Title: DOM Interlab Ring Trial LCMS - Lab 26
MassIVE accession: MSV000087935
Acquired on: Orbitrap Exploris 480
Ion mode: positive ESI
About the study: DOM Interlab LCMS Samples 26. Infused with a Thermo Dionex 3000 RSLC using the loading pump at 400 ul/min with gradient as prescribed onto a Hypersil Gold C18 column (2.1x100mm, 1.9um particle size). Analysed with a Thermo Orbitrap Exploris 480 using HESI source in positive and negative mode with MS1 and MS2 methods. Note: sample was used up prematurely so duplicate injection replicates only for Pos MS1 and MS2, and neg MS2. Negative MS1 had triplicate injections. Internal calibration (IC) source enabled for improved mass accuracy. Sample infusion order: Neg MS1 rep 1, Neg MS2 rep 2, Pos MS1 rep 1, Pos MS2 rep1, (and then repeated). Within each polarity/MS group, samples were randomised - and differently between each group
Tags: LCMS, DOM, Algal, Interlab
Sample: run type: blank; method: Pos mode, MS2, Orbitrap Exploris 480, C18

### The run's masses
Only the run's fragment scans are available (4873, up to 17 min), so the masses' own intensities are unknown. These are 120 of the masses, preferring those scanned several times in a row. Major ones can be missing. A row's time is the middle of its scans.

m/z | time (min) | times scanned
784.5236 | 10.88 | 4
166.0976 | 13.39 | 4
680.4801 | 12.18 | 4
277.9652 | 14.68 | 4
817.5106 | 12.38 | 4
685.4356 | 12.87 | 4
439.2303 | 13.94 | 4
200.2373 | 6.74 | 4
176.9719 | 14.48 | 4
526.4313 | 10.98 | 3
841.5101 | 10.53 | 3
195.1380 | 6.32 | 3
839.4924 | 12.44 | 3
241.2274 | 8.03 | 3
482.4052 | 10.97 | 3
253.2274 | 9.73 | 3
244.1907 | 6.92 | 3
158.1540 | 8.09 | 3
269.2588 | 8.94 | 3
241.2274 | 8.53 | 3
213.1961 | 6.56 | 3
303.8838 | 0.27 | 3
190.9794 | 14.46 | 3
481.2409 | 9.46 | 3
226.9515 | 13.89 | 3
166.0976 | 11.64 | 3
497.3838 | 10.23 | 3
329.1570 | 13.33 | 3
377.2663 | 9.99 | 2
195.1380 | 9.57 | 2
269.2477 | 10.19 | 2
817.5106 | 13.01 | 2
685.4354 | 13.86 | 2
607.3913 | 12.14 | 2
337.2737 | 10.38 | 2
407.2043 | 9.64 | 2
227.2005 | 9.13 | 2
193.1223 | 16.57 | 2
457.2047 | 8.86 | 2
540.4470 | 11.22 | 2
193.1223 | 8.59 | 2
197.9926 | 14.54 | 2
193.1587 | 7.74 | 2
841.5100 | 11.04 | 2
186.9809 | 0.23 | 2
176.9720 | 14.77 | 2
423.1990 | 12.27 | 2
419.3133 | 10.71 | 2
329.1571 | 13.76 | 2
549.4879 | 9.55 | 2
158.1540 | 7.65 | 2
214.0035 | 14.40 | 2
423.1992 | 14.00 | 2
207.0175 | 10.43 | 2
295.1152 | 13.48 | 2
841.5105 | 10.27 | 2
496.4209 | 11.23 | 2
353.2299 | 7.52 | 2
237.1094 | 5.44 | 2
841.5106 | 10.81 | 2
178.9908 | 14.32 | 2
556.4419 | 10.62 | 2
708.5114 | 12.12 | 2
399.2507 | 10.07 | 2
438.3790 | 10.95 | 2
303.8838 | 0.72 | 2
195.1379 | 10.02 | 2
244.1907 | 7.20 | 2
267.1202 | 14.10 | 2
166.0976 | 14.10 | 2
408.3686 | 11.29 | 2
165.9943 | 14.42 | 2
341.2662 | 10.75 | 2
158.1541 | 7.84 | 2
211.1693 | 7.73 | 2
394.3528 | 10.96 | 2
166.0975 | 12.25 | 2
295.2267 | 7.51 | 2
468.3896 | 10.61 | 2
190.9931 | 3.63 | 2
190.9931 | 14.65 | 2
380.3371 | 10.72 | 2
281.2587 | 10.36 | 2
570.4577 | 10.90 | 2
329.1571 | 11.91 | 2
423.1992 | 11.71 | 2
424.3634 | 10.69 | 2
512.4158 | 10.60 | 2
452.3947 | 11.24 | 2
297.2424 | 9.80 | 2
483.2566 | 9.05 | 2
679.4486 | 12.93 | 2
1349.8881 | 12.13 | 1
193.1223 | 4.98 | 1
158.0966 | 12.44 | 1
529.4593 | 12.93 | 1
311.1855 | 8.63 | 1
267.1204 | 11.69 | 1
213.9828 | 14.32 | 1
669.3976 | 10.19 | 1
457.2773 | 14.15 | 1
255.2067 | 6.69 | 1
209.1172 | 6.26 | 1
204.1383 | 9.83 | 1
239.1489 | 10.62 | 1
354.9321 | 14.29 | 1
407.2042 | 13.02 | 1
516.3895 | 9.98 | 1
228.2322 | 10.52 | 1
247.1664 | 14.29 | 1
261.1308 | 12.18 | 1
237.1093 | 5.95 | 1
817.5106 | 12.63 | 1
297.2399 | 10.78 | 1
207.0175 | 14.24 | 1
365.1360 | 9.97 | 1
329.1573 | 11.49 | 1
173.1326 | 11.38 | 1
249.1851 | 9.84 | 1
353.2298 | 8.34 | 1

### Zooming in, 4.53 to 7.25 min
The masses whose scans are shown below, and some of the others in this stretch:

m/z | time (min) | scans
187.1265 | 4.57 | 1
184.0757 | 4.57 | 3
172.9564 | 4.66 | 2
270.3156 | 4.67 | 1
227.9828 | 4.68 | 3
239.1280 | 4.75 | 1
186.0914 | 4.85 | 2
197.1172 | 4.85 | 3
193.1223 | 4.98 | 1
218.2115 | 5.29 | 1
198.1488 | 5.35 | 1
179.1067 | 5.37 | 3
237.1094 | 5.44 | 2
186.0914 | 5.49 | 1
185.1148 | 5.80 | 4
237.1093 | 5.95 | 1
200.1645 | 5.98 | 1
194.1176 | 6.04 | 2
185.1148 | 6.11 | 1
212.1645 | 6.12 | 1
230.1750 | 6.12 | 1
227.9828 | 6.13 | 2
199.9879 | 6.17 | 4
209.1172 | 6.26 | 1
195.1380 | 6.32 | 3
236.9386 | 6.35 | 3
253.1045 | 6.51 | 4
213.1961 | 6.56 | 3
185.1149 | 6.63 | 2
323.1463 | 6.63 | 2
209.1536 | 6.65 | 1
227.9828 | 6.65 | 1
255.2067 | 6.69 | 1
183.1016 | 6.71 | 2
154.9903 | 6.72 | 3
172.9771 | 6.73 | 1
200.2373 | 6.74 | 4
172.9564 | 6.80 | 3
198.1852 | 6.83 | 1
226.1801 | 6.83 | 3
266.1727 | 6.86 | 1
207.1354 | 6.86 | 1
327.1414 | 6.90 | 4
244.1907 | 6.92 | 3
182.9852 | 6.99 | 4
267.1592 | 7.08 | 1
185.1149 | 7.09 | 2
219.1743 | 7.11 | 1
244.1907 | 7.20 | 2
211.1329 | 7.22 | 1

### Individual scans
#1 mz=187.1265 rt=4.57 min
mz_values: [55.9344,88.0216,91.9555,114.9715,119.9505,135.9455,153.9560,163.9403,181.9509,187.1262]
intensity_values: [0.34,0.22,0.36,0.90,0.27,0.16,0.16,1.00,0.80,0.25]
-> Tentative composition C9H19N2S+. This spectrum alone may not be enough to confirm it. Much of the strong signal is not assigned to this ion.

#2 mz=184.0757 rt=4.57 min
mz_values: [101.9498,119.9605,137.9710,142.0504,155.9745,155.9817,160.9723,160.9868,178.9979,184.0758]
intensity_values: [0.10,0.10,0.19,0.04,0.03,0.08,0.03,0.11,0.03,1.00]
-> Reads as inorganic or metal-containing ion.

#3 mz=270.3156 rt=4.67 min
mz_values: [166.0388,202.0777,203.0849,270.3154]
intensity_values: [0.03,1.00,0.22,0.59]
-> Tentative composition C18H40N+. Much of the strong signal is not assigned to this ion.

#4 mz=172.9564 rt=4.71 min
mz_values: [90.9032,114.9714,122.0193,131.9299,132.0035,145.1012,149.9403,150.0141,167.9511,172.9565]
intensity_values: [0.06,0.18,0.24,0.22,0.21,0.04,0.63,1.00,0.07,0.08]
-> Reads as inorganic or metal-containing ion.

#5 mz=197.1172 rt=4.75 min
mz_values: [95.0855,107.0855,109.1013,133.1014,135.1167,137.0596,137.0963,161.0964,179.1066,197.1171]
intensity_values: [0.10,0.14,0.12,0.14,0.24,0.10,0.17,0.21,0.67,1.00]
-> [M+H]+ of C11H16O3; best candidate, uncertain: Loliolide, CC1(C)CC(O)CC2(C)OC(=O)C=C12. Likely class: Benzofurans.
Assigned peaks:
197.1171: C11H17O3+ precursor
179.1066: C11H15O2+ loss of H2O
161.0964: C11H13O+ loss of 2 H2O
137.0963: C9H13O+ loss of C2H4O2
137.0596: C8H9O2+ loss of C3H8O
135.1167: C10H15+ loss of CH2O3
133.1014: C10H13+ loss of CH2O2 + H2O
109.1013: C8H13+ loss of C3H4O3
107.0855: C8H11+ loss of C3H6O3
95.0855: C7H11+ loss of C4H6O3
Candidates for C11H16O3 [M+H]+, with the chance of each:
Loliolide, CC1(C)CC(O)CC2(C)OC(=O)C=C12, p=0.62
other, p=0.38

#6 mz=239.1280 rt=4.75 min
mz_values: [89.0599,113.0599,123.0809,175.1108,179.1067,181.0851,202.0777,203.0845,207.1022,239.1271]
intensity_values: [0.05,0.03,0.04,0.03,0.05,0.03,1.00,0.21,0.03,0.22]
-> Composition C13H19O4+; not identified further. This scan alone may not settle the call. Much of the strong signal is not assigned to this ion.

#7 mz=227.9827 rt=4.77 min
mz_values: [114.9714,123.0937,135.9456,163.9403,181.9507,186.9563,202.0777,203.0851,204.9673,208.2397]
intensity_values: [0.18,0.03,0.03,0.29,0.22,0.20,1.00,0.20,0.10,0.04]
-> Reads as inorganic or metal-containing ion.

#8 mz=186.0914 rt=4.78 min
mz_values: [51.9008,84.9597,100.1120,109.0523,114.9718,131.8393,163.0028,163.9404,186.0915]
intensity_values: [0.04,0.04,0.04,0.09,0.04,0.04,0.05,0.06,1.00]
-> Likely formula C12H11NO ([M+H]+, ion C12H12NO+).

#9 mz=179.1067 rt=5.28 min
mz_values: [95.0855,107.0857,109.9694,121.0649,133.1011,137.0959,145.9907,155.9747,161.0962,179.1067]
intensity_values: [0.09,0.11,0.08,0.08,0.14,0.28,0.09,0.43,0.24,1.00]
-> Composition C11H15O2+; not identified further. This scan alone may not settle the call.
Assigned peaks:
179.1067: C11H15O2+ precursor
161.0962: C11H13O+ loss of H2O
137.0959: C9H13O+ loss of C2H2O
133.1011: C10H13+ loss of CH2O2
121.0649: C8H9O+ loss of C3H6O
107.0857: C8H11+ loss of C3H4O2
95.0855: C7H11+ loss of C4H4O2

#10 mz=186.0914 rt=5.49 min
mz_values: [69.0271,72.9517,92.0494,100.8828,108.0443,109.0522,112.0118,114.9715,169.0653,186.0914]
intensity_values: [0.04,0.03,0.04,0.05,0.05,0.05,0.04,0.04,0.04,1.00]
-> Tentatively 4-Hydroxydiphenylamine, Oc1ccc(Nc2ccccc2)cc1 or a related isomer (C12H11NO, [M+H]+).

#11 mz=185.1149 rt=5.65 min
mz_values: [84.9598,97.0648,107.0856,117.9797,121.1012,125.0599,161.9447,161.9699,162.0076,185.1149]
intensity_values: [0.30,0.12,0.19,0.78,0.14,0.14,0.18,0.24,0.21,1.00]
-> No formula scored well. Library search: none.

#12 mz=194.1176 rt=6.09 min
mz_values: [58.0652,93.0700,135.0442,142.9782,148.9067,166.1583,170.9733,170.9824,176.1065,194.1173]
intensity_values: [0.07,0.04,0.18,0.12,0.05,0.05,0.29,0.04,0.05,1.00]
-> Likely formula C11H15NO2 ([M+H]+, ion C11H16NO2+).

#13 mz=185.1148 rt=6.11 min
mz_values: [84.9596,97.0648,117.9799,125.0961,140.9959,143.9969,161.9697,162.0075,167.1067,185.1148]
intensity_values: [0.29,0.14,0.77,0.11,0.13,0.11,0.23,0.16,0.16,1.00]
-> No formula scored well. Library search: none.

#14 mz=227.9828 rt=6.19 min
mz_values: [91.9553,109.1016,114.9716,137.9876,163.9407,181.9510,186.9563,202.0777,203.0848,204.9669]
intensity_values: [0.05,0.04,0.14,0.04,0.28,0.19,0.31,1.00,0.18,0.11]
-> Reads as inorganic or metal-containing ion.

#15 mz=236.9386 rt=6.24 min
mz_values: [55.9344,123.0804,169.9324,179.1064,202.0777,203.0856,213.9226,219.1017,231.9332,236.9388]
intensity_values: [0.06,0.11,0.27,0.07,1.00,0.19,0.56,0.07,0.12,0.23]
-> Reads as inorganic or metal-containing ion.

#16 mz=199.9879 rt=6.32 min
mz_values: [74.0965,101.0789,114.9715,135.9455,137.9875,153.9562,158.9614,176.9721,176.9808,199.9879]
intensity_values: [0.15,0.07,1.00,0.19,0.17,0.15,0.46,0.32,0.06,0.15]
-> Reads as inorganic or metal-containing ion.

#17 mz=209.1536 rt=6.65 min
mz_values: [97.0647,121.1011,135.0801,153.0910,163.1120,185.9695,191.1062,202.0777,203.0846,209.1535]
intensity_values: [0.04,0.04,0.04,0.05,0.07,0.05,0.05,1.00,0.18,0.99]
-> Composition C13H21O2+; not identified further. This scan alone may not settle the call.

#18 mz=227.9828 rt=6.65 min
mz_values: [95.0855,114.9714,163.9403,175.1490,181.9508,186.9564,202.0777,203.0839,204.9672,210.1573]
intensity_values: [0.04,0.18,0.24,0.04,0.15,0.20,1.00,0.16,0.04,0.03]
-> Reads as inorganic or metal-containing ion.

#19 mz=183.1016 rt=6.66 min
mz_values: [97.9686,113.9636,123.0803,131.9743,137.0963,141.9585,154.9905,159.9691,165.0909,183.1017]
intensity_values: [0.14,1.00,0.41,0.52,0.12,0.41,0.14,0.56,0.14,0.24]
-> Composition C10H15O3+; not identified further. This scan alone may not settle the call. Much of the strong signal is not assigned to this ion.

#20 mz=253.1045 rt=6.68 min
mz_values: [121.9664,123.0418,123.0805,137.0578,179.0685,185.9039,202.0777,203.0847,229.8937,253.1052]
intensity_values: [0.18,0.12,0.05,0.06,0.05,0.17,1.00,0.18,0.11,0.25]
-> Tentative composition C11H18NaO5+. This ion alone may not settle the call. Much of the strong signal is not assigned to this ion.

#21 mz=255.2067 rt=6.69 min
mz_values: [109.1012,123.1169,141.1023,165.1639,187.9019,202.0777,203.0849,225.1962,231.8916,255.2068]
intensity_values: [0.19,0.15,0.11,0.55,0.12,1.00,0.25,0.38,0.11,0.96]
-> Tentative composition C14H27N2O2+. This spectrum alone may not be enough to confirm it.

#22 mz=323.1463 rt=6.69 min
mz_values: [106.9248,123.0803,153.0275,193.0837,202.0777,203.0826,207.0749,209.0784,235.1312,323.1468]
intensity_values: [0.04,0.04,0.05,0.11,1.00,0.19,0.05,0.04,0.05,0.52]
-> Tentative composition C15H24NaO6+. Much of the strong signal is not assigned to this ion.

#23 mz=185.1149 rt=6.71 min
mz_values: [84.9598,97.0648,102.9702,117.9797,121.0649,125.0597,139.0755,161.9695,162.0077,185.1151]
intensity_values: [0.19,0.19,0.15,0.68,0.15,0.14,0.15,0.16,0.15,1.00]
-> No formula scored well. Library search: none.

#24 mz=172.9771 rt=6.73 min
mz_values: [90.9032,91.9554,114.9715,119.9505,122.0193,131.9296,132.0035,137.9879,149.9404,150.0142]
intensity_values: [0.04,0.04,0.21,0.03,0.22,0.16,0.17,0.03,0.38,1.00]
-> Reads as inorganic or metal-containing ion.

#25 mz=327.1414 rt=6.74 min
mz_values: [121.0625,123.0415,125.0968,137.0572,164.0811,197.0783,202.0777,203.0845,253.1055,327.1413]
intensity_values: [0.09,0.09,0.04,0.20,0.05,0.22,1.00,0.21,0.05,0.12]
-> Tentative composition C14H24NaO7+. Much of the strong signal is not assigned to this ion.

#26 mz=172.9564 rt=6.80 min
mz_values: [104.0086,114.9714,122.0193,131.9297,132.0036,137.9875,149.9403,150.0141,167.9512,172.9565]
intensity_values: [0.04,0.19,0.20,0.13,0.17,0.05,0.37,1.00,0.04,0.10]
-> Reads as inorganic or metal-containing ion.

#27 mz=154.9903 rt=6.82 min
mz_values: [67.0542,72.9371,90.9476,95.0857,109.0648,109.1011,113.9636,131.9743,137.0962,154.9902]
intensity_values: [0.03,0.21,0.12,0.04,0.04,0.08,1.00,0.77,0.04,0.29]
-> Reads as inorganic or metal-containing ion.

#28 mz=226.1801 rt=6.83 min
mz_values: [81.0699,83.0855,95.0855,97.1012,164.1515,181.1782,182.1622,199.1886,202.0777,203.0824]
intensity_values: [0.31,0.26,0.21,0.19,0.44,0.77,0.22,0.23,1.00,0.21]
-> Tentative composition C13H24NO2+. Much of the strong signal is not assigned to this ion.

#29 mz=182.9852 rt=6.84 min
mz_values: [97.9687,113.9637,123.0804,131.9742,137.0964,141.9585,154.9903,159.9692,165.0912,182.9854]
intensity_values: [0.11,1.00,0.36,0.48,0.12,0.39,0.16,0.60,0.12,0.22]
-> Losses from the precursor: CO to 154.9903. No formula scored well. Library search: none.

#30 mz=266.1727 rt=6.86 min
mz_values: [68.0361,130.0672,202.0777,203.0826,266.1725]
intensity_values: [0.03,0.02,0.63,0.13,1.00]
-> Composition C13H25NNaO3+; not identified further. This ion alone may not settle the call.

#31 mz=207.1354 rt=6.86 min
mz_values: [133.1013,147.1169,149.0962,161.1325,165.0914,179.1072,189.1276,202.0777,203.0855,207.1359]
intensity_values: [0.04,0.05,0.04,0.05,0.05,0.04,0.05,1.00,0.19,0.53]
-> Tentative composition C11H20NaO2+. This ion alone may not settle the call. Much of the strong signal is not assigned to this ion.

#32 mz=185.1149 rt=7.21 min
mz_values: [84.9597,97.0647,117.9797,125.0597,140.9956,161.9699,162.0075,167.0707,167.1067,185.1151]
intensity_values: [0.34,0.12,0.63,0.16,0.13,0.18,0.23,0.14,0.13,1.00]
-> No formula scored well. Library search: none.

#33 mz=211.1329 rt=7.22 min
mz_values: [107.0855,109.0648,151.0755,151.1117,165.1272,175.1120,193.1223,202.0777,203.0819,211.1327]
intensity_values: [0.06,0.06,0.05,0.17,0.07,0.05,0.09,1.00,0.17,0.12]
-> Likely formula C12H18O3 ([M+H]+, ion C12H19O3+). Much of the strong signal is not assigned to this ion.

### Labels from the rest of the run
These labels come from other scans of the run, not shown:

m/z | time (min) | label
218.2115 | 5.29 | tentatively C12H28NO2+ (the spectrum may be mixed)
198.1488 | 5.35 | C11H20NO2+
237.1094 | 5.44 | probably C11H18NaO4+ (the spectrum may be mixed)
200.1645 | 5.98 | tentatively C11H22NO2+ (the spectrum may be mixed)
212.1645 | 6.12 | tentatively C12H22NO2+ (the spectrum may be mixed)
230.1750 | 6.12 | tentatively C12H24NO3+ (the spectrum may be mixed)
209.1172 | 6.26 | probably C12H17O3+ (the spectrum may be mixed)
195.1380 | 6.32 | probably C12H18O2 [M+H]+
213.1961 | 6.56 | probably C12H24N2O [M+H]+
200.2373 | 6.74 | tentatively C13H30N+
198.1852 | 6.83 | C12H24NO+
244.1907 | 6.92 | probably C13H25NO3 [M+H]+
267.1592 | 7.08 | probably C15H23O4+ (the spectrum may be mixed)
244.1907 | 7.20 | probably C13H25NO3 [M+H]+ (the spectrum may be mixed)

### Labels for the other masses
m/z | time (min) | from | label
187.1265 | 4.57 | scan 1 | tentatively C9H19N2S+ (the spectrum may be mixed)
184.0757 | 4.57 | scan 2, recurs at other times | probably an inorganic or metal-containing ion (perhaps background, or a peak's tail)
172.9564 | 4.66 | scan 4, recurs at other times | probably an inorganic or metal-containing ion (perhaps background, or a peak's tail)
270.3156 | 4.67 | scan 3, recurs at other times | tentatively C18H40N+ (the spectrum may be mixed) (perhaps background, or a peak's tail)
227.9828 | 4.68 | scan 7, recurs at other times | probably an inorganic or metal-containing ion (perhaps background, or a peak's tail)
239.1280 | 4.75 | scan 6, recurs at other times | probably C13H19O4+ (the spectrum may be mixed) (perhaps background, or a peak's tail)
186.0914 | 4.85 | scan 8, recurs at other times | probably C12H11NO [M+H]+ (perhaps background, or a peak's tail)
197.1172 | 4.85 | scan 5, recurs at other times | tentatively Loliolide, C11H16O3 [M+H]+ (perhaps background, or a peak's tail)
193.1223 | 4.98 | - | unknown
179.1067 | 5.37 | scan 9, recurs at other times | probably C11H15O2+ (perhaps background, or a peak's tail)
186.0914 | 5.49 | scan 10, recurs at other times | tentatively 4-Hydroxydiphenylamine or an isomer, C12H11NO [M+H]+, usually a lab contaminant (perhaps background, or a peak's tail)
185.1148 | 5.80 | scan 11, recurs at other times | unknown (perhaps background, or a peak's tail)
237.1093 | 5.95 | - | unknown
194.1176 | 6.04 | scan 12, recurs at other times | probably C11H15NO2 [M+H]+ (perhaps background, or a peak's tail)
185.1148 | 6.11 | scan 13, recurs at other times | unknown (perhaps background, or a peak's tail)
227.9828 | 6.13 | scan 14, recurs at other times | probably an inorganic or metal-containing ion (perhaps background, or a peak's tail)
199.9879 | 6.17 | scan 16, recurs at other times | probably an inorganic or metal-containing ion (perhaps background, or a peak's tail)
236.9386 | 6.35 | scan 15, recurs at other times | probably an inorganic or metal-containing ion (perhaps background, or a peak's tail)
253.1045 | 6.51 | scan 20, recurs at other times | tentatively C11H18NaO5+ (the spectrum may be mixed) (perhaps background, or a peak's tail)
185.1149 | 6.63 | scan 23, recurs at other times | unknown (perhaps background, or a peak's tail)
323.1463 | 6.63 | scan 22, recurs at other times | tentatively C15H24NaO6+ (the spectrum may be mixed) (perhaps background, or a peak's tail)
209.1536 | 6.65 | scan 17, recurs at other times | probably C13H21O2+ (perhaps background, or a peak's tail)
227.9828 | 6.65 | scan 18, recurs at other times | probably an inorganic or metal-containing ion (perhaps background, or a peak's tail)
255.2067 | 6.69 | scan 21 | tentatively C14H27N2O2+
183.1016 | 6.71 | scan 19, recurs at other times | probably C10H15O3+ (the spectrum may be mixed) (perhaps background, or a peak's tail)
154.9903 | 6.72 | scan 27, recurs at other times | probably an inorganic or metal-containing ion (perhaps background, or a peak's tail)
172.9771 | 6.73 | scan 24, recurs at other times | probably an inorganic or metal-containing ion (perhaps background, or a peak's tail)
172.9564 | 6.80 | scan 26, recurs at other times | probably an inorganic or metal-containing ion (perhaps background, or a peak's tail)
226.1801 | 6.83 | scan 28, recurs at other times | tentatively C13H24NO2+ (the spectrum may be mixed) (perhaps background, or a peak's tail)
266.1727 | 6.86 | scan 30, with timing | probably [M+Na]+ of the molecule that gives 244.1907 (C13H25NO3)
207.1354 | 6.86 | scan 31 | tentatively C11H20NaO2+ (the spectrum may be mixed)
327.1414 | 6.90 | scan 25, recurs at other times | tentatively C14H24NaO7+ (the spectrum may be mixed) (perhaps background, or a peak's tail)
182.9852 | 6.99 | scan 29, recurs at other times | unknown (perhaps background, or a peak's tail)
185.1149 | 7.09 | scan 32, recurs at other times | unknown (perhaps background, or a peak's tail)
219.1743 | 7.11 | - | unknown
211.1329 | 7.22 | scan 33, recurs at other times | probably C12H18O3 [M+H]+ (the spectrum may be mixed) (perhaps background, or a peak's tail)

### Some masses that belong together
- At 6.92 min, 2 masses probably come from one molecule, C13H25NO3: 244.1907 [M+H]+ and 266.1727 [M+Na]+.